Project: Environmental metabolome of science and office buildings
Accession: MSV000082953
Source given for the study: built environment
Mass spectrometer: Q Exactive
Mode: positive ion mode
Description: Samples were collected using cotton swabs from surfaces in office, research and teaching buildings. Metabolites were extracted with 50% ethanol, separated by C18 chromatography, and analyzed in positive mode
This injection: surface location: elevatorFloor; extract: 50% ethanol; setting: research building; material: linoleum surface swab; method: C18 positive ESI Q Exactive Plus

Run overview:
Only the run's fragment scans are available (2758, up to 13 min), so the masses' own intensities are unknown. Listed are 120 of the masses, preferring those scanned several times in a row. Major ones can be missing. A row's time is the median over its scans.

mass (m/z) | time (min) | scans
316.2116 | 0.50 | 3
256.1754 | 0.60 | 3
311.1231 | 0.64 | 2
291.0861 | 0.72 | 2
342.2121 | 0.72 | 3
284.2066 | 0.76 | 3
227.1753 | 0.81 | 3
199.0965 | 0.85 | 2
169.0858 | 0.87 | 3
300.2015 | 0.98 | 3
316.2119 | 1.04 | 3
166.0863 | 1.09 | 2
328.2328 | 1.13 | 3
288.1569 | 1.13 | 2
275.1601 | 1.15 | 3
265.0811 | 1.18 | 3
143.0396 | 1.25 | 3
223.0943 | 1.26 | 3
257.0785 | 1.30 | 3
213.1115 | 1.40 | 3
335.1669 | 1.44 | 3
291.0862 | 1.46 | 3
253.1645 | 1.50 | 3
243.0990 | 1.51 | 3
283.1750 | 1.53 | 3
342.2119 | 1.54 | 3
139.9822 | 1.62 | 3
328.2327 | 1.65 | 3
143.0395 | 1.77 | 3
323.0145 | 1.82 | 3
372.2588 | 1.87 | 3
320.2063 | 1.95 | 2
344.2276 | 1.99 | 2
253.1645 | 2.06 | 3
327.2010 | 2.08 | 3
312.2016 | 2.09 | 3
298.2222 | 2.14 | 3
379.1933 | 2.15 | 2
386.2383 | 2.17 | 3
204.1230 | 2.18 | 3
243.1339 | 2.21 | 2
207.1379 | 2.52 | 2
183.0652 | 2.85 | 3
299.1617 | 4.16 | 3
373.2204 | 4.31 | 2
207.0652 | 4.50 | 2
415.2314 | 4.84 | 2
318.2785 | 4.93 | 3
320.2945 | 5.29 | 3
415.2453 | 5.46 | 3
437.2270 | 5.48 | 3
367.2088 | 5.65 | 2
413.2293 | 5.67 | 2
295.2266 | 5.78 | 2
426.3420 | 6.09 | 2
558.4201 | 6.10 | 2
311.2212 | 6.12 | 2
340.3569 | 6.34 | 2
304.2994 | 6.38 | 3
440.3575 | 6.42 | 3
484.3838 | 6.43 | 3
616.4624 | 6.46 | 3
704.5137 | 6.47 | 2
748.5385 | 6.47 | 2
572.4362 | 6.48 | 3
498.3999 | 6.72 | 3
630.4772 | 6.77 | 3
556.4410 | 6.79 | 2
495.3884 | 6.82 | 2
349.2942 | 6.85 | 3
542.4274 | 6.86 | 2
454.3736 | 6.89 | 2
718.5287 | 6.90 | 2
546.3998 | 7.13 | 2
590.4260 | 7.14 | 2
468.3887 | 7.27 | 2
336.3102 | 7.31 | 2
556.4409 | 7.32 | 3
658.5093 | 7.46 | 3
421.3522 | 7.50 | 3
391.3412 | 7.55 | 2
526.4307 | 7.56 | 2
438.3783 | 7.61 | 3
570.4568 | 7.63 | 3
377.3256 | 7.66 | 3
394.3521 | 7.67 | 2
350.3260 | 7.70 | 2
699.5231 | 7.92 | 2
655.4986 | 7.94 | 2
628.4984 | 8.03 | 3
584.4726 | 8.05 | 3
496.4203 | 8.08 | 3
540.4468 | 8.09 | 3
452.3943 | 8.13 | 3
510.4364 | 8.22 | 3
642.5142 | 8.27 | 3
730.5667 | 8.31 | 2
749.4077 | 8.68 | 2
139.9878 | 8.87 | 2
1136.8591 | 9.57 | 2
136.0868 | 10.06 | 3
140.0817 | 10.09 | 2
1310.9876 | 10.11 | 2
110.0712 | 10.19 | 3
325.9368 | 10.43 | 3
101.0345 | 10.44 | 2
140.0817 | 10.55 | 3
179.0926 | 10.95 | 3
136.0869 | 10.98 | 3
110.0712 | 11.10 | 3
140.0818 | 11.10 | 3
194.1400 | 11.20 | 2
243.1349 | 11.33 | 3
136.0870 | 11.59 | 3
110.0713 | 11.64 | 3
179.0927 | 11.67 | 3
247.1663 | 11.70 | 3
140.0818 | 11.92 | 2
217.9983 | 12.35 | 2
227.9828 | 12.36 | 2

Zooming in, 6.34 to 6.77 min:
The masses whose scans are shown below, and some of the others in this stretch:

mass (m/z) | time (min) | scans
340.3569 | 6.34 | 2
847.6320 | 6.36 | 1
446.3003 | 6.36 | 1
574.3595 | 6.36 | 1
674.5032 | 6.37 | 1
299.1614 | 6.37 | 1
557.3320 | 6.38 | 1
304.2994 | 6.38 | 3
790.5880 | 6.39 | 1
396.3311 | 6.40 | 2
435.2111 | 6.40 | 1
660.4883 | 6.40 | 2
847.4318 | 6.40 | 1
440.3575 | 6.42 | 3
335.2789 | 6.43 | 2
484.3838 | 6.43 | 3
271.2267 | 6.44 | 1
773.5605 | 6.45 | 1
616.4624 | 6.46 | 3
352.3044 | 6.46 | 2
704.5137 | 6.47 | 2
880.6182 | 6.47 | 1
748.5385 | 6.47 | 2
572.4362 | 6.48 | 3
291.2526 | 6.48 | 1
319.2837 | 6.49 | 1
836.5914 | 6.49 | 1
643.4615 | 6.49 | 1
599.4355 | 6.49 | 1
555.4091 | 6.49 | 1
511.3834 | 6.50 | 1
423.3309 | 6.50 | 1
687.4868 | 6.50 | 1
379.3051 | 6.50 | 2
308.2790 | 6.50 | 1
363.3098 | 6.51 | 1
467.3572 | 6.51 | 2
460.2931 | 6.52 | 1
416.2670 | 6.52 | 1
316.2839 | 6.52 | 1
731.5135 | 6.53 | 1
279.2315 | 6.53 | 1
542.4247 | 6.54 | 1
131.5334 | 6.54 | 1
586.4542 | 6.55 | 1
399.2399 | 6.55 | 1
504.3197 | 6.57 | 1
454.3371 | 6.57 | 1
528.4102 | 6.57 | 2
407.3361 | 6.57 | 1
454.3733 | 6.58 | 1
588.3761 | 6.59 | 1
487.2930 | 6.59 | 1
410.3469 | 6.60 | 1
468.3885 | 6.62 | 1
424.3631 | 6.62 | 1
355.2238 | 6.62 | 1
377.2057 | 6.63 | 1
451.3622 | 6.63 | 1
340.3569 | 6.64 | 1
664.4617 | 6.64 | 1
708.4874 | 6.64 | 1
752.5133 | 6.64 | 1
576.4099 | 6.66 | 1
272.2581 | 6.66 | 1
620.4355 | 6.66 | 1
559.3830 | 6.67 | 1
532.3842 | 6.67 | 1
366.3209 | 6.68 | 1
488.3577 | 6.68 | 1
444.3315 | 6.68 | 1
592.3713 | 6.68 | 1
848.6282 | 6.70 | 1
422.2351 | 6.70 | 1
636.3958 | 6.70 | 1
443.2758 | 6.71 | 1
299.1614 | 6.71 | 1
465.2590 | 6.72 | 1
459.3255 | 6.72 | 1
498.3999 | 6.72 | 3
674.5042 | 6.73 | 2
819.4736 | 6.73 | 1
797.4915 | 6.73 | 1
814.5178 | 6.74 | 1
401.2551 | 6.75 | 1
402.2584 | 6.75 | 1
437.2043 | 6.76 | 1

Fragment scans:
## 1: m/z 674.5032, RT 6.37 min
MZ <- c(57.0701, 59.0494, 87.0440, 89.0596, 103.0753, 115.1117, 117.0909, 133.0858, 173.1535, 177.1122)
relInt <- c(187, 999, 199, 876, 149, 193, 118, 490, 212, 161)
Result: Tentative composition C33H72NO12+.
Peaks: 57.0701 C4H9+; 59.0494 C3H7O+; 87.0440 C4H7O2+; 89.0596 C4H9O2+; 103.0753 C5H11O2+; 115.1117 C7H15O+; 117.0909 C6H13O2+; 173.1535 C10H21O2+; 177.1122 C8H17O4+

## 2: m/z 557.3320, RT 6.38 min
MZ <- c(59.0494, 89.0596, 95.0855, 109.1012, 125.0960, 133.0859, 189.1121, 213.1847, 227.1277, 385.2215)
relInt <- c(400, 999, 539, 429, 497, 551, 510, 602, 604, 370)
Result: Tentative composition C29H49O10+.
Peaks: 59.0494 C3H7O+; 89.0596 C4H9O2+; 95.0855 C7H11+; 109.1012 C8H13+; 125.0960 C8H13O+; 189.1121 C9H17O4+; 213.1847 C13H25O2+; 227.1277 C12H19O4+; 385.2215 C20H33O7+

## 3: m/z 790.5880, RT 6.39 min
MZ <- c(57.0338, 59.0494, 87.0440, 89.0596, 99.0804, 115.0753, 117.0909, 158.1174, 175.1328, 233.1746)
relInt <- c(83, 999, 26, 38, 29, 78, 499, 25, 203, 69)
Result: [M+NH4]+ of C39H80O14, probably CC(O)COC(C)COC(C)COC(C)COC(C)COC(C)COC(C)COC(C)COC(C)COC(C)COC(C)COC(C)COC(C)CO. Likely class: Organooxygen compounds.
Possible structures for C39H80O14 [M+NH4]+ (probability): CC(O)COC(C)COC(C)COC(C)COC(C)COC(C)COC(C)COC(C)COC(C)COC(C)COC(C)COC(C)COC(C)CO (77%); not listed (23%)
Peaks: 57.0338 C3H5O+; 59.0494 C3H7O+; 115.0753 C6H11O2+; 117.0909 C6H13O2+; 175.1328 C9H19O3+; 233.1746 C12H25O4+

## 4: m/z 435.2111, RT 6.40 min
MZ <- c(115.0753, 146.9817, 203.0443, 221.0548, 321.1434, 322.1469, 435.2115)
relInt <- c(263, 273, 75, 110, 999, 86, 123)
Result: Ion C18H37NaO8P+, likely [M+Na]+ of C18H37O8P; structure open. Likely class: Organic phosphoric acids and derivatives.
Possible structures for C18H37O8P [M+Na]+ (probability): bis(2-butoxyethyl) 2-(4-oxobutoxy)ethyl phosphate, CCCCOCCOP(=O)(OCCOCCCC)OCCOCCCC=O (11%); CCCCOCCOP(=O)(OCCOCCCC)OCCOC(=O)CCC (in silico) (8%); CCCCOCCOP(=O)(OCCOCCCC)OCCOC(=O)C(C)C (in silico) (3%); not listed (78%)
Peaks: 115.0753 C6H11O2+; 146.9817 C2H5NaO4P+; 203.0443 C6H13NaO4P+; 221.0548 C6H15NaO5P+; 321.1434 C12H27NaO6P+; 435.2115 precursor

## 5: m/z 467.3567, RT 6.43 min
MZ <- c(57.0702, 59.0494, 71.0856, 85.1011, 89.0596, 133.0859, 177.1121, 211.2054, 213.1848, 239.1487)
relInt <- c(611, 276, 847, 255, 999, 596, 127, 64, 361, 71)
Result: Ion C24H51O8+, likely [M+H]+ of C24H50O8; structure open. Likely class: Organooxygen compounds.
Peaks: 57.0702 C4H9+; 59.0494 C3H7O+; 71.0856 C5H11+; 85.1011 C6H13+; 89.0596 C4H9O2+; 177.1121 C8H17O4+; 211.2054 C14H27O+; 213.1848 C13H25O2+; 239.1487 C10H23O6+

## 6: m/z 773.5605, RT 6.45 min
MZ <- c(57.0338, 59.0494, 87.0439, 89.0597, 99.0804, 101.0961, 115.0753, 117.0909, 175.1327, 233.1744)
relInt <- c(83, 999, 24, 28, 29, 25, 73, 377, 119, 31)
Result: Comes out with scan 3, and together they fit one molecule, C39H80O14, as [M+NH4]+ there and [M+H]+ here. The ion is then C39H81O14+.
Peaks: 57.0338 C3H5O+; 59.0494 C3H7O+; 115.0753 C6H11O2+; 117.0909 C6H13O2+; 175.1327 C9H19O3+

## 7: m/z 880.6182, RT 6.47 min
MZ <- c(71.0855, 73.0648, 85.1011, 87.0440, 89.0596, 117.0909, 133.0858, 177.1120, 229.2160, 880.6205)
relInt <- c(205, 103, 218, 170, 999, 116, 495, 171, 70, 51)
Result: Ion C42H90NO17+, likely [M+NH4]+ of C42H86O17; structure open. Likely class: Organooxygen compounds.
Peaks: 71.0855 C5H11+; 73.0648 C4H9O+; 85.1011 C6H13+; 87.0440 C4H7O2+; 89.0596 C4H9O2+; 117.0909 C6H13O2+; 177.1120 C8H17O4+; 229.2160 C14H29O2+; 880.6205 precursor

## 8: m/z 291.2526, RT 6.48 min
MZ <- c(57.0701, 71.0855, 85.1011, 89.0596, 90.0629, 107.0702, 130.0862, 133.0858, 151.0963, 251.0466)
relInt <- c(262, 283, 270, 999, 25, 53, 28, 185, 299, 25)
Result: Ion formula C16H35O4+; adduct and structure open. Likely class: Organooxygen compounds.
Peaks: 57.0701 C4H9+; 71.0855 C5H11+; 85.1011 C6H13+; 107.0702 C4H11O3+; 151.0963 C6H15O4+

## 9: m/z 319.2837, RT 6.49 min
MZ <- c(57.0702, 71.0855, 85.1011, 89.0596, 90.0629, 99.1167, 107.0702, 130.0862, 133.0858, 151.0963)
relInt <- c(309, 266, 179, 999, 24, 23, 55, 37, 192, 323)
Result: [M+H]+, C18H38O4, CCCCCCCCCCCCOCCOCCOCCO, Triethylene Glycol Monododecyl Ether [level 2] Chain isomers are possible.
Peaks: 57.0702 C4H9+; 71.0855 C5H11+; 85.1011 C6H13+; 99.1167 C7H15+; 107.0702 C4H11O3+; 151.0963 C6H15O4+

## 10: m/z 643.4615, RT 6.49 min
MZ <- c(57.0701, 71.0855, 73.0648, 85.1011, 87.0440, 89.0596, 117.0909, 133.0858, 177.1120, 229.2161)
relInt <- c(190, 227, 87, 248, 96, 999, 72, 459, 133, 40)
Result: Ion formula C32H67O12+; adduct and structure open. Likely class: Organooxygen compounds.
Peaks: 57.0701 C4H9+; 71.0855 C5H11+; 73.0648 C4H9O+; 85.1011 C6H13+; 87.0440 C4H7O2+; 89.0596 C4H9O2+; 117.0909 C6H13O2+; 177.1120 C8H17O4+

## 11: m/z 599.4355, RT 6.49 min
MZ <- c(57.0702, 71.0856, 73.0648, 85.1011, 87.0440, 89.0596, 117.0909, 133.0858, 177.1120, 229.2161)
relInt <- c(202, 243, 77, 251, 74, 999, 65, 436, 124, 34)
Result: [M+H]+ of C30H62O11; a weak lead is CCCCCCCCCCOCCOCCOCCOCCOCCOCCOCCOCCOCCOCCO or something close to it. Likely class: Organooxygen compounds.
Peaks: 57.0702 C4H9+; 71.0856 C5H11+; 73.0648 C4H9O+; 85.1011 C6H13+; 87.0440 C4H7O2+; 89.0596 C4H9O2+; 117.0909 C6H13O2+; 177.1120 C8H17O4+

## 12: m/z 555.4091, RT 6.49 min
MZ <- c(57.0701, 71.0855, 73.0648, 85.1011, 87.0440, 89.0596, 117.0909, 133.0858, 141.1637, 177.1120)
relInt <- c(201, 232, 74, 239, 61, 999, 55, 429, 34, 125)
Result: [M+H]+ of C28H58O10; a weak lead is CCCCCCCCCCOCCOCCOCCOCCOCCOCCOCCOCCOCCO or something close to it. Likely class: Organooxygen compounds.
Peaks: 57.0701 C4H9+; 71.0855 C5H11+; 73.0648 C4H9O+; 85.1011 C6H13+; 87.0440 C4H7O2+; 89.0596 C4H9O2+; 117.0909 C6H13O2+; 177.1120 C8H17O4+

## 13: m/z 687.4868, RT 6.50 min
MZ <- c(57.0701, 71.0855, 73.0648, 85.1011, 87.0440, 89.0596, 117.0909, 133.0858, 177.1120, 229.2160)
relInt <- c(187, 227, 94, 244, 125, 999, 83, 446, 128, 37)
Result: Ion formula C34H71O13+; adduct and structure open. Likely class: Organooxygen compounds.
Peaks: 57.0701 C4H9+; 71.0855 C5H11+; 73.0648 C4H9O+; 85.1011 C6H13+; 87.0440 C4H7O2+; 89.0596 C4H9O2+; 117.0909 C6H13O2+; 177.1120 C8H17O4+

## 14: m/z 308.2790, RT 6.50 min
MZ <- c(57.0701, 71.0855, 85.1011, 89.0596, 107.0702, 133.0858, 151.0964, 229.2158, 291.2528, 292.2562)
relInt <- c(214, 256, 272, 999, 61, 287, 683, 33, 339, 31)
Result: Ion C16H38NO4+, likely [M+NH4]+ of C16H34O4; structure open. Likely class: Organooxygen compounds.
Possible structures for C16H34O4 [M+NH4]+ (probability): 2-[2-(2-decoxyethoxy)ethoxy]ethanol, CCCCCCCCCCOCCOCCOCCO (49%); 2-[2-[2-(8-methylnonoxy)ethoxy]ethoxy]ethanol, CC(C)CCCCCCCOCCOCCOCCO (14%); 2-[2-[2-(3-methylnonoxy)ethoxy]ethoxy]ethanol, CCCCCCC(C)CCOCCOCCOCCO (6%); 2-[2-[2-(7-methylnonoxy)ethoxy]ethoxy]ethanol, CCC(C)CCCCCCOCCOCCOCCO (4%); not listed (27%)
Peaks: 57.0701 C4H9+; 71.0855 C5H11+; 85.1011 C6H13+; 107.0702 C4H11O3+; 151.0964 C6H15O4+; 291.2528 C16H35O4+

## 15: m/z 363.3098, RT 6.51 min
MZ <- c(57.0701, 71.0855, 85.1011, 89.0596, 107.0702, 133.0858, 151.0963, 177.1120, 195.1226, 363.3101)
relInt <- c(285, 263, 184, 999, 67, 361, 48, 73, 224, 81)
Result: Putatively 3,6,9,12-Tetraoxatetracosan-1-ol (C20H42O5, [M+H]+): CCCCCCCCCCCCOCCOCCOCCOCCO The spectrum does not place double bonds or branches.
Peaks: 57.0701 C4H9+; 71.0855 C5H11+; 85.1011 C6H13+; 107.0702 C4H11O3+; 151.0963 C6H15O4+; 195.1226 C8H19O5+; 363.3101 precursor

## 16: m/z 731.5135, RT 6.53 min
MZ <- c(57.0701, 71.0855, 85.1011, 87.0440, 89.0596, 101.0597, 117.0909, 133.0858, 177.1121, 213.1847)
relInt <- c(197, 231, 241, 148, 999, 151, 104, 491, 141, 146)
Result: Ion formula C36H75O14+; adduct and structure open. Likely class: Organooxygen compounds.
Peaks: 57.0701 C4H9+; 71.0855 C5H11+; 85.1011 C6H13+; 87.0440 C4H7O2+; 89.0596 C4H9O2+; 101.0597 C5H9O2+; 117.0909 C6H13O2+; 177.1121 C8H17O4+; 213.1847 C13H25O2+

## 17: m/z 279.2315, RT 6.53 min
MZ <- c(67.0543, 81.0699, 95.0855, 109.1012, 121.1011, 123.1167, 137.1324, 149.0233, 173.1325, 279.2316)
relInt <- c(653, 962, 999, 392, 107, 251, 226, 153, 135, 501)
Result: Ion formula C18H31O2+; adduct and structure open. Likely class: Fatty Acyls.
Peaks: 67.0543 C5H7+; 81.0699 C6H9+; 95.0855 C7H11+; 109.1012 C8H13+; 121.1011 C9H13+; 123.1167 C9H15+; 137.1324 C10H17+; 279.2316 precursor

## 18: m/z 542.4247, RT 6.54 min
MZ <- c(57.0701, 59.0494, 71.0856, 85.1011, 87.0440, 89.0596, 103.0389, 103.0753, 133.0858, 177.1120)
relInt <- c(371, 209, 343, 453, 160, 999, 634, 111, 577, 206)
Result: Ion formula C27H60NO9+; adduct and structure open. Likely class: Organooxygen compounds.
Peaks: 57.0701 C4H9+; 59.0494 C3H7O+; 71.0856 C5H11+; 85.1011 C6H13+; 87.0440 C4H7O2+; 89.0596 C4H9O2+; 103.0389 C4H7O3+; 103.0753 C5H11O2+; 177.1120 C8H17O4+

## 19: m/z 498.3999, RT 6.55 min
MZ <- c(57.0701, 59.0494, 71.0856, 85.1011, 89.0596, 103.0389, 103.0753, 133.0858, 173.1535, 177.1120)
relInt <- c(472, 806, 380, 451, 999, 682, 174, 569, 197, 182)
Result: Ion C25H56NO8+, likely [M+NH4]+ of C25H52O8; structure open. Likely class: Organooxygen compounds.
Possible structures for C25H52O8 [M+NH4]+ (probability): CCCCCCCCCCCOCCOCCOCCOCCOCCOCCOCCO (43%); CCCCCCCCCCOCC(C)OCCOCCOCCOCCOCCOCCO (4%); not listed (53%)
Peaks: 57.0701 C4H9+; 59.0494 C3H7O+; 71.0856 C5H11+; 85.1011 C6H13+; 89.0596 C4H9O2+; 103.0389 C4H7O3+; 103.0753 C5H11O2+; 173.1535 C10H21O2+; 177.1120 C8H17O4+

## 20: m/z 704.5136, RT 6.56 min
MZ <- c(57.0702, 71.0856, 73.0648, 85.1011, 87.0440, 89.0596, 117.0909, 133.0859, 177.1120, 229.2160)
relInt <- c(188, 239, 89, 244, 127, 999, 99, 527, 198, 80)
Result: [M+NH4]+ of C34H70O13; a weak lead is CCCCCCCCCCOCCOCCOCCOCCOCCOCCOCCOCCOCCOCCOCCOCCO or something close to it. Likely class: Organooxygen compounds.
Peaks: 57.0702 C4H9+; 71.0856 C5H11+; 73.0648 C4H9O+; 85.1011 C6H13+; 87.0440 C4H7O2+; 89.0596 C4H9O2+; 117.0909 C6H13O2+; 177.1120 C8H17O4+; 229.2160 C14H29O2+

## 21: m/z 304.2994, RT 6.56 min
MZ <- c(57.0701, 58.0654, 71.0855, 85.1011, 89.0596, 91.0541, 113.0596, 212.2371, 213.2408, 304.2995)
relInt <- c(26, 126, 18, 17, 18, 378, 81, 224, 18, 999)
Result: [M]+ of C21H38N: Benzododecinium, CCCCCCCCCCCC[N+](C)(C)Cc1ccccc1, or an isomer much like it. Likely class: Benzene and substituted derivatives.
Possible structures for C21H38N [M]+ (probability): Benzododecinium, CCCCCCCCCCCC[N+](C)(C)Cc1ccccc1 (48%); not listed (52%)
Peaks: 57.0701 C4H9+; 58.0654 C3H8N+; 71.0855 C5H11+; 85.1011 C6H13+; 91.0541 C7H7+; 212.2371 C14H30N+; 304.2995 precursor

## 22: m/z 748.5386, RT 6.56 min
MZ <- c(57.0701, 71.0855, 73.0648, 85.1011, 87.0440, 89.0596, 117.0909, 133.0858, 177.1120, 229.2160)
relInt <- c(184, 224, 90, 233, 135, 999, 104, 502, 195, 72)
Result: [M+NH4]+ of C36H74O14; a weak lead is CCCCCCCCCCOCCOCCOCCOCCOCCOCCOCCOCCOCCOCCOCCOCCOCCO or something close to it. Likely class: Organooxygen compounds.
Peaks: 57.0701 C4H9+; 71.0855 C5H11+; 73.0648 C4H9O+; 85.1011 C6H13+; 87.0440 C4H7O2+; 89.0596 C4H9O2+; 117.0909 C6H13O2+; 177.1120 C8H17O4+; 229.2160 C14H29O2+

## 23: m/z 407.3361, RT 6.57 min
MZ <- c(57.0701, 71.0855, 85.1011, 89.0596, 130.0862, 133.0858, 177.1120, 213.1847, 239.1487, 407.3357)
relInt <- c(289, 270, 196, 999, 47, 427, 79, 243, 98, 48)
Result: Neutral formula C22H46O6 ([M+H]+); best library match Laureth-5, SMILES CCCCCCCCCCCCOCCOCCOCCOCCOCCO. Branching and double-bond position are not determined by this spectrum. Belongs to Organic oxygen compounds / Organooxygen compounds.
Peaks: 57.0701 C4H9+; 71.0855 C5H11+; 85.1011 C6H13+; 239.1487 C10H23O6+; 407.3357 precursor

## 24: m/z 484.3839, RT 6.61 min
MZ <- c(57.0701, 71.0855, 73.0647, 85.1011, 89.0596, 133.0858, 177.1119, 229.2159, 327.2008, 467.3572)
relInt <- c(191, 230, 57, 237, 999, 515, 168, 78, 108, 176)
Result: Appears at about the same time as scan 5, and together they fit one molecule, C24H50O8, as [M+H]+ there and [M+NH4]+ here. [M+NH4]+ of C24H50O8; a weak lead is CCCCCCCCCCOCCOCCOCCOCCOCCOCCOCCO or something close to it. Likely class: Organooxygen compounds.
Peaks: 57.0701 C4H9+; 71.0855 C5H11+; 73.0647 C4H9O+; 85.1011 C6H13+; 89.0596 C4H9O2+; 177.1119 C8H17O4+; 229.2159 C14H29O2+; 327.2008 C14H31O8+; 467.3572 C24H51O8+

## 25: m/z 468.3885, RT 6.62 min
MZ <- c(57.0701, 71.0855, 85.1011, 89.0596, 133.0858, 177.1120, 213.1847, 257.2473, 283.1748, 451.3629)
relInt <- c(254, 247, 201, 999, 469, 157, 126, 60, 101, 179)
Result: [M+NH4]+ of C24H50O7; a weak lead is Hexaethylene glycol monododecyl ether, CCCCCCCCCCCCOCCOCCOCCOCCOCCOCCO or something close to it. Likely class: Organooxygen compounds.
Peaks: 57.0701 C4H9+; 71.0855 C5H11+; 85.1011 C6H13+; 213.1847 C13H25O2+; 257.2473 C16H33O2+; 283.1748 C12H27O7+; 451.3629 C24H51O7+

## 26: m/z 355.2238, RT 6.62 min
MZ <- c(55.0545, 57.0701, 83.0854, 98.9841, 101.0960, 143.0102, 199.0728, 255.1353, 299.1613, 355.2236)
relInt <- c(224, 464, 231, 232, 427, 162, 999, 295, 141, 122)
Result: Ion C16H36O6P+, likely [M+H]+ of C16H35O6P; structure open. Likely class: Organic phosphoric acids and derivatives.
Possible structures for C16H35O6P [M+H]+ (probability): CCCCOCCOP(=O)(OCCCC)OCCOCCCC (in silico) (22%); not listed (78%)
Peaks: 55.0545 C4H7+; 57.0701 C4H9+; 83.0854 C6H11+; 98.9841 H4O4P+; 101.0960 C6H13O+; 143.0102 C2H8O5P+; 199.0728 C6H16O5P+; 255.1353 C10H24O5P+; 299.1613 C12H28O6P+; 355.2236 precursor

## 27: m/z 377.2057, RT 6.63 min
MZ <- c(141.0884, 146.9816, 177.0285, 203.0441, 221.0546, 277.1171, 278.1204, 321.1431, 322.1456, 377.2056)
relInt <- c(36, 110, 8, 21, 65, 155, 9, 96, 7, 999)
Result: Comes out with scan 26, and together they fit one molecule, C16H35O6P, as [M+H]+ there and [M+Na]+ here. So this ion is probably C16H35NaO6P+.
Possible structures for C16H35O6P [M+Na]+ (probability): CCCCOCCOP(=O)(OCCCC)OCCOCCCC (in silico) (22%); not listed (78%)
Peaks: 141.0884 C6H14NaO2+; 146.9816 C2H5NaO4P+; 177.0285 C4H11NaO4P+; 203.0441 C6H13NaO4P+; 221.0546 C6H15NaO5P+; 277.1171 C10H23NaO5P+; 321.1431 C12H27NaO6P+; 377.2056 precursor

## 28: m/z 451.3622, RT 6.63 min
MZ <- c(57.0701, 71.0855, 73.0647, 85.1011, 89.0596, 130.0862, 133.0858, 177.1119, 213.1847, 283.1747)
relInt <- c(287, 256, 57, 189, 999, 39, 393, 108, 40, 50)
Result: Appears at about the same time as scan 25, and the two masses fit one molecule, C24H50O7, as [M+NH4]+ there and [M+H]+ here. So this ion is probably C24H51O7+.
Peaks: 57.0701 C4H9+; 71.0855 C5H11+; 73.0647 C4H9O+; 85.1011 C6H13+; 213.1847 C13H25O2+; 283.1747 C12H27O7+

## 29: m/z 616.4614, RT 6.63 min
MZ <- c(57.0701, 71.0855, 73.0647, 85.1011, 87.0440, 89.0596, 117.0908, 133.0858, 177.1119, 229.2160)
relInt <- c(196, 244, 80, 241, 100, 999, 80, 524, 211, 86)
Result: Elutes with scan 11, and the two masses fit one molecule, C30H62O11, as [M+H]+ there and [M+NH4]+ here. The ion is then C30H66NO11+.
Peaks: 57.0701 C4H9+; 71.0855 C5H11+; 73.0647 C4H9O+; 85.1011 C6H13+; 87.0440 C4H7O2+; 89.0596 C4H9O2+; 117.0908 C6H13O2+; 177.1119 C8H17O4+; 229.2160 C14H29O2+

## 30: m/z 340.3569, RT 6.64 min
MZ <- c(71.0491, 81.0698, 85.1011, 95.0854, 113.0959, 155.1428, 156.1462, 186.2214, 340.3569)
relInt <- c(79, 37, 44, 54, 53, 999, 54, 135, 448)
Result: Ion formula C22H46NO+; adduct and structure open.
Peaks: 71.0491 C4H7O+; 85.1011 C6H13+; 95.0854 C7H11+; 113.0959 C7H13O+; 155.1428 C10H19O+; 186.2214 C12H28N+; 340.3569 precursor

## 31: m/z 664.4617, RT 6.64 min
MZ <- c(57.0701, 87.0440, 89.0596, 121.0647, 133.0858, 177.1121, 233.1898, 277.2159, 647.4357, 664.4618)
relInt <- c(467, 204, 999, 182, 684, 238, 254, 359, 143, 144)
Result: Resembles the [M+NH4]+ spectrum of Nonoxynol-9 (CCCCCCCCCc1ccc(OCCOCCOCCOCCOCCOCCOCCOCCOCCO)cc1, m/z 634.4525); the precursor differs by +CH2O. Likely C34H62O11, observed as [M+NH4]+. The scaffold is a hypothesis.
Peaks: 57.0701 C4H9+; 87.0440 C4H7O2+; 89.0596 C4H9O2+; 121.0647 C8H9O+; 177.1121 C8H17O4+; 277.2159 C18H29O2+; 647.4357 C34H63O11+; 664.4618 precursor

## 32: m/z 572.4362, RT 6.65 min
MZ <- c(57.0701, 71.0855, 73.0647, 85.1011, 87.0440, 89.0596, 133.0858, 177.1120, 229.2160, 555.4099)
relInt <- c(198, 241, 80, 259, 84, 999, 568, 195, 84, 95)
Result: Appears at about the same time as scan 12, and together they fit one molecule, C28H58O10, as [M+H]+ there and [M+NH4]+ here. That would make the ion C28H62NO10+.
Peaks: 57.0701 C4H9+; 71.0855 C5H11+; 73.0647 C4H9O+; 85.1011 C6H13+; 87.0440 C4H7O2+; 89.0596 C4H9O2+; 177.1120 C8H17O4+; 229.2160 C14H29O2+; 555.4099 C28H59O10+

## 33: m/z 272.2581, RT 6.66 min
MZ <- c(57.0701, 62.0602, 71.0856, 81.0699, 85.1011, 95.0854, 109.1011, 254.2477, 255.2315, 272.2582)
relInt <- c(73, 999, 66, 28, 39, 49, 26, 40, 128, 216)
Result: Myristoyl Ethanolamide, C16H33NO2, [M+H]+, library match (level 2). SMILES C(CCCCCCCCCC)CCC(=O)NCCO Lipid shorthand: NAE 14:0. Branching and double-bond position are not determined by this spectrum. Class: Organonitrogen compounds.
Peaks: 57.0701 C4H9+; 62.0602 C2H8NO+; 71.0856 C5H11+; 81.0699 C6H9+; 85.1011 C6H13+; 95.0854 C7H11+; 254.2477 C16H32NO+; 272.2582 precursor

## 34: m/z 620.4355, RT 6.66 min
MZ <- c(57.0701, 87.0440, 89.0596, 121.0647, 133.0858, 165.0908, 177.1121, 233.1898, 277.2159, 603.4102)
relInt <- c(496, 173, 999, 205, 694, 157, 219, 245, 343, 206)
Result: Level 3: related to the [M+NH4]+ ion of Nonoxynol-9, CCCCCCCCCc1ccc(OCCOCCOCCOCCOCCOCCOCCOCCOCCO)cc1, with -CH2 (-14.0157 Da). Ion C32H62NO10+, neutral C32H58O10. Likely change: one CH2 fewer (demethylated form or lower homolog). Treat the relationship as a lead only.
Peaks: 57.0701 C4H9+; 87.0440 C4H7O2+; 89.0596 C4H9O2+; 121.0647 C8H9O+; 165.0908 C10H13O2+; 177.1121 C8H17O4+; 233.1898 C16H25O+; 277.2159 C18H29O2+; 603.4102 C32H59O10+

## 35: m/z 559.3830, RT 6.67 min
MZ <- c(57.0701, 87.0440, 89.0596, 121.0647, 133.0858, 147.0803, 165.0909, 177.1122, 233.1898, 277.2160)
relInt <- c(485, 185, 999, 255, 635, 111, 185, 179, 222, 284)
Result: Tentatively Anapoe-X-114, CC(C)(C)CC(C)(C)c1ccc(OCCOCCOCCOCCOCCOCCOCCOCCO)cc1 (C30H54O9, [M+H]+). Likely class: Benzene and substituted derivatives.
Possible structures for C30H54O9 [M+H]+ (probability): Anapoe-X-114, CC(C)(C)CC(C)(C)c1ccc(OCCOCCOCCOCCOCCOCCOCCOCCO)cc1 (69%); not listed (31%)
Peaks: 57.0701 C4H9+; 87.0440 C4H7O2+; 89.0596 C4H9O2+; 121.0647 C8H9O+; 147.0803 C10H11O+; 165.0909 C10H13O2+; 177.1122 C8H17O4+; 233.1898 C16H25O+; 277.2160 C18H29O2+

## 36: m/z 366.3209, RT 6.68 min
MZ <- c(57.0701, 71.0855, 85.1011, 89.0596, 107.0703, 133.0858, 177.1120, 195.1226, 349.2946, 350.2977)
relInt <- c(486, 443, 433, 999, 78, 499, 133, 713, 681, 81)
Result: Ion C19H44NO5+, likely [M+NH4]+ of C19H40O5; structure open. Likely class: Organooxygen compounds.
Possible structures for C19H40O5 [M+NH4]+ (probability): 2-[2-[2-(2-undecoxyethoxy)ethoxy]ethoxy]ethanol, CCCCCCCCCCCOCCOCCOCCOCCO (50%); 2-[2-[2-[2-(9-methyldecoxy)ethoxy]ethoxy]ethoxy]ethanol, CC(C)CCCCCCCCOCCOCCOCCOCCO (4%); not listed (46%)
Peaks: 57.0701 C4H9+; 71.0855 C5H11+; 85.1011 C6H13+; 107.0703 C4H11O3+; 195.1226 C8H19O5+; 349.2946 C19H41O5+

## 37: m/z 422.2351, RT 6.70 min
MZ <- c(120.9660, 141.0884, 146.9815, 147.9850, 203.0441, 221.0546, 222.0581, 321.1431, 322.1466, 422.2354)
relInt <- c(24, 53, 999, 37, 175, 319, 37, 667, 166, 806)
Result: Ion C18H39NaO7P+, likely [M+Na]+ of C18H39O7P; structure open. Likely class: Organic phosphoric acids and derivatives. What was isolated is the M+1 isotope of that ion.

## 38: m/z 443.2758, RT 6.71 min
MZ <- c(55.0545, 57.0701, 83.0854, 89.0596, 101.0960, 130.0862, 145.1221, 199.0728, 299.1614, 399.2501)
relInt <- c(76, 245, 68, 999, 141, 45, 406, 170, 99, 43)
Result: Ion C20H44O8P+, likely [M+H]+ of C20H43O8P; structure open. Likely class: Organic phosphoric acids and derivatives.
Possible structures for C20H43O8P [M+H]+ (probability): CCCCOCCOCCOP(=O)(OCCOCCCC)OCCOCCCC (in silico) (9%); CCCCOCCOCCOP(=O)(OCCCC)OCCOCCOCCCC (in silico) (8%); not listed (83%)
Peaks: 55.0545 C4H7+; 57.0701 C4H9+; 83.0854 C6H11+; 89.0596 C4H9O2+; 101.0960 C6H13O+; 145.1221 C8H17O2+; 199.0728 C6H16O5P+; 299.1614 C12H28O6P+; 399.2501 C18H40O7P+

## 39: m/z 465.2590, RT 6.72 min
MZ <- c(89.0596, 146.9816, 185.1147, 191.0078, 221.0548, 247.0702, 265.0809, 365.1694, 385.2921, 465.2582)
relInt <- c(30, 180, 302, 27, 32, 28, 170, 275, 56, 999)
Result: Comes out with scan 38, and together they fit one molecule, C20H43O8P, as [M+H]+ there and [M+Na]+ here. So this ion is probably C20H43NaO8P+.
Peaks: 146.9816 C2H5NaO4P+; 185.1147 C8H18NaO3+; 221.0548 C6H15NaO5P+; 247.0702 C8H17NaO5P+; 265.0809 C8H19NaO6P+; 365.1694 C14H31NaO7P+; 465.2582 precursor

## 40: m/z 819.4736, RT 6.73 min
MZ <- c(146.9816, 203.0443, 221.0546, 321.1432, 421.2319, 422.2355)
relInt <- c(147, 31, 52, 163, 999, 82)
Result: Ion formula C36H78NaO14P2+; adduct and structure open. Likely class: Organic phosphoric acids and derivatives.
Peaks: 221.0546 C6H15NaO5P+; 321.1432 C12H27NaO6P+; 421.2319 C18H39NaO7P+

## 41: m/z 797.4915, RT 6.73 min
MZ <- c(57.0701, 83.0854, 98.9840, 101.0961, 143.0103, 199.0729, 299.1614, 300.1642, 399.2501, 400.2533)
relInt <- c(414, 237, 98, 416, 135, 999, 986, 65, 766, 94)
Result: Ion formula C36H79O14P2+; adduct and structure open. Likely class: Organic phosphoric acids and derivatives.
Peaks: 57.0701 C4H9+; 83.0854 C6H11+; 98.9840 H4O4P+; 101.0961 C6H13O+; 143.0103 C2H8O5P+; 199.0729 C6H16O5P+; 299.1614 C12H28O6P+; 399.2501 C18H40O7P+

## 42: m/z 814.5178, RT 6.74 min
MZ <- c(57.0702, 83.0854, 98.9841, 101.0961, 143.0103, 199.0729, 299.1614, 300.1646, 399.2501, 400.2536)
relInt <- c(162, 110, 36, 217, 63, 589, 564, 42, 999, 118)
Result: Tentatively Tri(butoxyethyl)phosphate, CCCCOCCOP(=O)(OCCOCCCC)OCCOCCCC (C18H39O7P, [2M+NH4]+). This ion alone may not settle the call.
Peaks: 57.0702 C4H9+; 83.0854 C6H11+; 101.0961 C6H13O+; 143.0103 C2H8O5P+; 199.0729 C6H16O5P+; 299.1614 C12H28O6P+; 399.2501 C18H40O7P+

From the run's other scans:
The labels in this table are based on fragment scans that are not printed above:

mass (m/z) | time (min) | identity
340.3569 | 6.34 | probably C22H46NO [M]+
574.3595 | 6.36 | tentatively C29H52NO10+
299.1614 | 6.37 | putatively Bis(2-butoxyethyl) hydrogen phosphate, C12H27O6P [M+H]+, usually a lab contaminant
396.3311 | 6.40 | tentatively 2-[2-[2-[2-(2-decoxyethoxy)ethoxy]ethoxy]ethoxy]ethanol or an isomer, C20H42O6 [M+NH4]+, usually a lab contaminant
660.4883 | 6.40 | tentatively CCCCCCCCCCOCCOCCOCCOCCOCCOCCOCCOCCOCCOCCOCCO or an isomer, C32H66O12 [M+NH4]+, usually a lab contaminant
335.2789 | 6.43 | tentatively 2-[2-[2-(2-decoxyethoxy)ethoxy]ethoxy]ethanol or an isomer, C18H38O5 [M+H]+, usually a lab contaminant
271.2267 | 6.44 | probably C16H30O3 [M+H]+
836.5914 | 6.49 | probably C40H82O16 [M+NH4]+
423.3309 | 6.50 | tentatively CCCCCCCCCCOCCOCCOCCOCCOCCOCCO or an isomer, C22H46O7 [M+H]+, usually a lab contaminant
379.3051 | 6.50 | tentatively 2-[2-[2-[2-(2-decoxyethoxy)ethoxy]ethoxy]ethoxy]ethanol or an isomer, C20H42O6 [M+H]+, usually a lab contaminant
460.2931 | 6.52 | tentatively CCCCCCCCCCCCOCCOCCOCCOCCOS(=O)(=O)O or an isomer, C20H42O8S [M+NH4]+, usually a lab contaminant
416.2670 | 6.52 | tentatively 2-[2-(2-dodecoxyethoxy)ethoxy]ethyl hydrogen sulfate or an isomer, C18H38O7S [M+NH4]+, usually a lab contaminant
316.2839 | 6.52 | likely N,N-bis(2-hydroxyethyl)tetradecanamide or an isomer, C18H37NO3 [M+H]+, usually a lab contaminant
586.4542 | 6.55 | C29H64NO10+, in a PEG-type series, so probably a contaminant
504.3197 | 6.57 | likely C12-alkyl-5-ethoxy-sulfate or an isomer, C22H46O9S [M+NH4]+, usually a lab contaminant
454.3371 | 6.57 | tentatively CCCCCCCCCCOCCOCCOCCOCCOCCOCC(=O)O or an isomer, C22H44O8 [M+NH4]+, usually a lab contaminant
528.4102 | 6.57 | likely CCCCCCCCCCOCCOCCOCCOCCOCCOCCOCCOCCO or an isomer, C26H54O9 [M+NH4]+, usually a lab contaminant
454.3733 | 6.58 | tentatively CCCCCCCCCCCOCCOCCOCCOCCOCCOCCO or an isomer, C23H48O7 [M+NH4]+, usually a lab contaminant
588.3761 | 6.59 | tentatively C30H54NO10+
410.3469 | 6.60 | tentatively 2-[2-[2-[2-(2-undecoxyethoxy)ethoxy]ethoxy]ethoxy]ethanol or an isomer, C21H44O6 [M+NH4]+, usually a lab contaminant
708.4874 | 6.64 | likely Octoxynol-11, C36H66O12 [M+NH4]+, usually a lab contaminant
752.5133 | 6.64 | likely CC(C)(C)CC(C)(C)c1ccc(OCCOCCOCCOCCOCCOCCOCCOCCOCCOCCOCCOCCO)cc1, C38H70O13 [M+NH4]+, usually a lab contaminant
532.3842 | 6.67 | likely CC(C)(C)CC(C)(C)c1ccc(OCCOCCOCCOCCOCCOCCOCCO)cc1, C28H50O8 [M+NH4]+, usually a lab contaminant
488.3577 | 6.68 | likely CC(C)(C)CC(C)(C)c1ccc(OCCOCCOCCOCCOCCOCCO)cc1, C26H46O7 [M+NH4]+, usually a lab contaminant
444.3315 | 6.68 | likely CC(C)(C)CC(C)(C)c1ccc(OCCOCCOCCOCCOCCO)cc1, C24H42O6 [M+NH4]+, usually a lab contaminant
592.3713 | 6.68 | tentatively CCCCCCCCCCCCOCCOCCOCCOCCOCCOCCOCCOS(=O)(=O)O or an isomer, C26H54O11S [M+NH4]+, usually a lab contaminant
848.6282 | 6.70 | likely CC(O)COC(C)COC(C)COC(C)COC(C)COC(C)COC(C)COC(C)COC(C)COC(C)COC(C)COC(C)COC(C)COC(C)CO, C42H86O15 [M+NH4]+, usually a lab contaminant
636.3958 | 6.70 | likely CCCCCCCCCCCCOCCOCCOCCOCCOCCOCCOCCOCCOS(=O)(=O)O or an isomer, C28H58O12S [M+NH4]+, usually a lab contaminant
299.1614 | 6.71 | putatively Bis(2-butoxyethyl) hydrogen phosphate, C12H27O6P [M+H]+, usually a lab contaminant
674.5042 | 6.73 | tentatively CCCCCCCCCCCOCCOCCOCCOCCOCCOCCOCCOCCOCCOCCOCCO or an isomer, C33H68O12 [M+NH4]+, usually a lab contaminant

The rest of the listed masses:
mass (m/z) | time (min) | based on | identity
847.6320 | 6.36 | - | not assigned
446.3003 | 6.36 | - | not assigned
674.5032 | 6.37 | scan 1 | tentatively C33H72NO12+, in a PEG-type series, so probably a contaminant
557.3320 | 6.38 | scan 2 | tentatively C29H49O10+
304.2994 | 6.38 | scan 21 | Benzododecinium or an isomer, C21H38N [M]+, usually a lab contaminant
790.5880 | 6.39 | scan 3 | likely CC(O)COC(C)COC(C)COC(C)COC(C)COC(C)COC(C)COC(C)COC(C)COC(C)COC(C)COC(C)COC(C)CO, C39H80O14 [M+NH4]+, usually a lab contaminant
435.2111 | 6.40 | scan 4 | probably C18H37O8P [M+Na]+
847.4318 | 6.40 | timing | probably [2M+Na]+ of the molecule that gives 435.2111 (C18H37O8P)
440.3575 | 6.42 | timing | probably [M+NH4]+ of the molecule that gives 423.3309 (tentatively CCCCCCCCCCOCCOCCOCCOCCOCCOCCO or an isomer), usually a lab contaminant
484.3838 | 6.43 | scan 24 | tentatively CCCCCCCCCCOCCOCCOCCOCCOCCOCCOCCO or an isomer, C24H50O8 [M+NH4]+, usually a lab contaminant
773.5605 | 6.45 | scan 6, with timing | probably [M+H]+ of the molecule that gives 790.5880 (C39H80O14), usually a lab contaminant
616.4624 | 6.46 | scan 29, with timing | probably [M+NH4]+ of the molecule that gives 599.4355 (tentatively CCCCCCCCCCOCCOCCOCCOCCOCCOCCOCCOCCOCCOCCO or an isomer), usually a lab contaminant
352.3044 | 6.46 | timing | probably [M+NH4]+ of the molecule that gives 335.2789 (C18H38O5), usually a lab contaminant
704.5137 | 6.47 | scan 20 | tentatively CCCCCCCCCCOCCOCCOCCOCCOCCOCCOCCOCCOCCOCCOCCOCCO or an isomer, C34H70O13 [M+NH4]+, usually a lab contaminant
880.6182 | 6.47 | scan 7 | probably C42H86O17 [M+NH4]+
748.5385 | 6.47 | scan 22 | tentatively CCCCCCCCCCOCCOCCOCCOCCOCCOCCOCCOCCOCCOCCOCCOCCOCCO or an isomer, C36H74O14 [M+NH4]+, usually a lab contaminant
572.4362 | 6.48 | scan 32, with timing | probably [M+NH4]+ of the molecule that gives 555.4091 (tentatively CCCCCCCCCCOCCOCCOCCOCCOCCOCCOCCOCCOCCO or an isomer), usually a lab contaminant
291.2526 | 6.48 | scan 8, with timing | probably [M+H]+ of the molecule that gives 308.2790 (C16H34O4), in a PEG-type series, so probably a contaminant
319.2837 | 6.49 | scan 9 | putatively Triethylene Glycol Monododecyl Ether or an isomer, C18H38O4 [M+H]+, usually a lab contaminant
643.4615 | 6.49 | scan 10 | C32H67O12+, in a PEG-type series, so probably a contaminant
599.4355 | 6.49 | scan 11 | tentatively CCCCCCCCCCOCCOCCOCCOCCOCCOCCOCCOCCOCCOCCO or an isomer, C30H62O11 [M+H]+, usually a lab contaminant
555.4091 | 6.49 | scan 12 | tentatively CCCCCCCCCCOCCOCCOCCOCCOCCOCCOCCOCCOCCO or an isomer, C28H58O10 [M+H]+, usually a lab contaminant
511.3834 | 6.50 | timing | probably [M+H]+ of the molecule that gives 528.4102 (likely CCCCCCCCCCOCCOCCOCCOCCOCCOCCOCCOCCO or an isomer), usually a lab contaminant
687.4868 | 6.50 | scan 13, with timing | probably [M+H]+ of the molecule that gives 704.5137 (C34H70O13), usually a lab contaminant
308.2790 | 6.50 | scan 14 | probably C16H34O4 [M+NH4]+, in a PEG-type series, so probably a contaminant
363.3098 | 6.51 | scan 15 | putatively 3,6,9,12-Tetraoxatetracosan-1-ol or an isomer, C20H42O5 [M+H]+, usually a lab contaminant
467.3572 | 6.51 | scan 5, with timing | probably [M+H]+ of the molecule that gives 484.3838 (tentatively CCCCCCCCCCOCCOCCOCCOCCOCCOCCOCCO or an isomer), usually a lab contaminant
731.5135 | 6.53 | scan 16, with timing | probably [M+H]+ of the molecule that gives 748.5385 (C36H74O14), usually a lab contaminant
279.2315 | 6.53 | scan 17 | C18H31O2+
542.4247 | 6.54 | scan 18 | C27H60NO9+, in a PEG-type series, so probably a contaminant
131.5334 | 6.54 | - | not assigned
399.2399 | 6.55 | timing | probably [M+H]+ of the molecule that gives 416.2670 (C18H38O7S), usually a lab contaminant
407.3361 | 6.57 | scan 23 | putatively Laureth-5 or an isomer, C22H46O6 [M+H]+, usually a lab contaminant
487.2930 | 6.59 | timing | probably [M+H]+ of the molecule that gives 504.3197 (likely C12-alkyl-5-ethoxy-sulfate or an isomer), usually a lab contaminant
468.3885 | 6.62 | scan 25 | tentatively Hexaethylene glycol monododecyl ether or an isomer, C24H50O7 [M+NH4]+, usually a lab contaminant
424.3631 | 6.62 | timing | probably [M+NH4]+ of the molecule that gives 407.3361 (putatively Laureth-5 or an isomer), usually a lab contaminant
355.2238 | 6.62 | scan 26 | probably C16H35O6P [M+H]+
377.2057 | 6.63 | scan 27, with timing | probably [M+Na]+ of the molecule that gives 355.2238 (C16H35O6P)
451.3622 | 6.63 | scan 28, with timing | probably [M+H]+ of the molecule that gives 468.3885 (tentatively Hexaethylene glycol monododecyl ether or an isomer), usually a lab contaminant
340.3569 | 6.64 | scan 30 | C22H46NO+
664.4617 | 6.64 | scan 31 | probably C34H62O11 [M+NH4]+, in a PEG-type series, so probably a contaminant
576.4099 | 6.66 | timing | probably [M+NH4]+ of the molecule that gives 559.3830 (tentatively Anapoe-X-114), usually a lab contaminant
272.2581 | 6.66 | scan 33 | putatively Myristoyl Ethanolamide or an isomer, C16H33NO2 [M+H]+
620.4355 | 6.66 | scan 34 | probably C32H58O10 [M+NH4]+, in a PEG-type series, so probably a contaminant
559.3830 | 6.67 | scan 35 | tentatively Anapoe-X-114, C30H54O9 [M+H]+, usually a lab contaminant
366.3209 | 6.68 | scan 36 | probably C19H40O5 [M+NH4]+, in a PEG-type series, so probably a contaminant
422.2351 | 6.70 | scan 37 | perhaps an isotope peak of C18H39NaO7P+
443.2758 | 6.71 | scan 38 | probably C20H43O8P [M+H]+
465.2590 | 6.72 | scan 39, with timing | probably C20H43O8P [M+Na]+, though it may just be [M+K]+ of the molecule that gives 444.3315 (likely CC(C)(C)CC(C)(C)c1ccc(OCCOCCOCCOCCOCCO)cc1), usually a lab contaminant
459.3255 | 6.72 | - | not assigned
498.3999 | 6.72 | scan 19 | probably C25H52O8 [M+NH4]+, in a PEG-type series, so probably a contaminant
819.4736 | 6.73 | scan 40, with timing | probably [2M+Na]+ of the molecule that gives 814.5178 (tentatively Tri(butoxyethyl)phosphate), usually a lab contaminant
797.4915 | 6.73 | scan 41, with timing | probably [2M+H]+ of the molecule that gives 814.5178 (tentatively Tri(butoxyethyl)phosphate), usually a lab contaminant
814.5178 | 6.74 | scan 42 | tentatively Tri(butoxyethyl)phosphate, C18H39O7P [2M+NH4]+, usually a lab contaminant
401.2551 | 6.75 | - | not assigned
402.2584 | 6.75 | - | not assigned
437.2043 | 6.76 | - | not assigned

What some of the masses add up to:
- At 6.39 min, 2 masses probably come from one molecule, likely CC(O)COC(C)COC(C)COC(C)COC(C)COC(C)COC(C)COC(C)COC(C)COC(C)COC(C)COC(C)COC(C)CO (C39H80O14), usually a lab contaminant: 790.5880 [M+NH4]+ and 773.5605 [M+H]+.
- At 6.40 min, 2 masses probably come from one molecule, C18H37O8P: 435.2111 [M+Na]+ and 847.4318 [2M+Na]+.
- At 6.43 min, 2 masses probably come from one molecule, tentatively 2-[2-[2-(2-decoxyethoxy)ethoxy]ethoxy]ethanol or an isomer (C18H38O5), usually a lab contaminant: 335.2789 [M+H]+ and 352.3044 [M+NH4]+.
- At 6.43 min, 2 masses probably come from one molecule, tentatively CCCCCCCCCCOCCOCCOCCOCCOCCOCCOCCO or an isomer (C24H50O8), usually a lab contaminant: 484.3838 [M+NH4]+ and 467.3572 [M+H]+.
- At 6.47 min, 2 masses probably come from one molecule, tentatively CCCCCCCCCCOCCOCCOCCOCCOCCOCCOCCOCCOCCOCCOCCOCCO or an isomer (C34H70O13), usually a lab contaminant: 704.5137 [M+NH4]+ and 687.4868 [M+H]+.
- At 6.47 min, 2 masses probably come from one molecule, tentatively CCCCCCCCCCOCCOCCOCCOCCOCCOCCOCCOCCOCCOCCOCCOCCOCCO or an isomer (C36H74O14), usually a lab contaminant: 748.5385 [M+NH4]+ and 731.5135 [M+H]+.
- At 6.49 min, 2 masses probably come from one molecule, tentatively CCCCCCCCCCOCCOCCOCCOCCOCCOCCOCCOCCOCCOCCO or an isomer (C30H62O11), usually a lab contaminant: 599.4355 [M+H]+ and 616.4624 [M+NH4]+.
- At 6.49 min, 2 masses probably come from one molecule, tentatively CCCCCCCCCCOCCOCCOCCOCCOCCOCCOCCOCCOCCO or an isomer (C28H58O10), usually a lab contaminant: 555.4091 [M+H]+ and 572.4362 [M+NH4]+.
- At 6.50 min, 2 masses probably come from one molecule, tentatively CCCCCCCCCCOCCOCCOCCOCCOCCOCCO or an isomer (C22H46O7), usually a lab contaminant: 423.3309 [M+H]+ and 440.3575 [M+NH4]+.
- At 6.50 min, 2 masses probably come from one molecule, C16H34O4, in a PEG-type series, so probably a contaminant: 308.2790 [M+NH4]+ and 291.2526 [M+H]+.
- At 6.52 min, 2 masses probably come from one molecule, tentatively 2-[2-(2-dodecoxyethoxy)ethoxy]ethyl hydrogen sulfate or an isomer (C18H38O7S), usually a lab contaminant: 416.2670 [M+NH4]+ and 399.2399 [M+H]+.
- At 6.57 min, 2 masses probably come from one molecule, likely C12-alkyl-5-ethoxy-sulfate or an isomer (C22H46O9S), usually a lab contaminant: 504.3197 [M+NH4]+ and 487.2930 [M+H]+.
- At 6.57 min, 2 masses probably come from one molecule, likely CCCCCCCCCCOCCOCCOCCOCCOCCOCCOCCOCCO or an isomer (C26H54O9), usually a lab contaminant: 528.4102 [M+NH4]+ and 511.3834 [M+H]+.
- At 6.57 min, 2 masses probably come from one molecule, putatively Laureth-5 or an isomer (C22H46O6), usually a lab contaminant: 407.3361 [M+H]+ and 424.3631 [M+NH4]+.
- At 6.62 min, 2 masses probably come from one molecule, tentatively Hexaethylene glycol monododecyl ether or an isomer (C24H50O7), usually a lab contaminant: 468.3885 [M+NH4]+ and 451.3622 [M+H]+.
- At 6.62 min, 2 masses probably come from one molecule, C16H35O6P: 355.2238 [M+H]+ and 377.2057 [M+Na]+.
- At 6.67 min, 2 masses probably come from one molecule, tentatively Anapoe-X-114 (C30H54O9), usually a lab contaminant: 559.3830 [M+H]+ and 576.4099 [M+NH4]+.
- At 6.74 min, 3 masses probably come from one molecule, tentatively Tri(butoxyethyl)phosphate (C18H39O7P), usually a lab contaminant: 814.5178 [2M+NH4]+, 797.4915 [2M+H]+ and 819.4736 [2M+Na]+.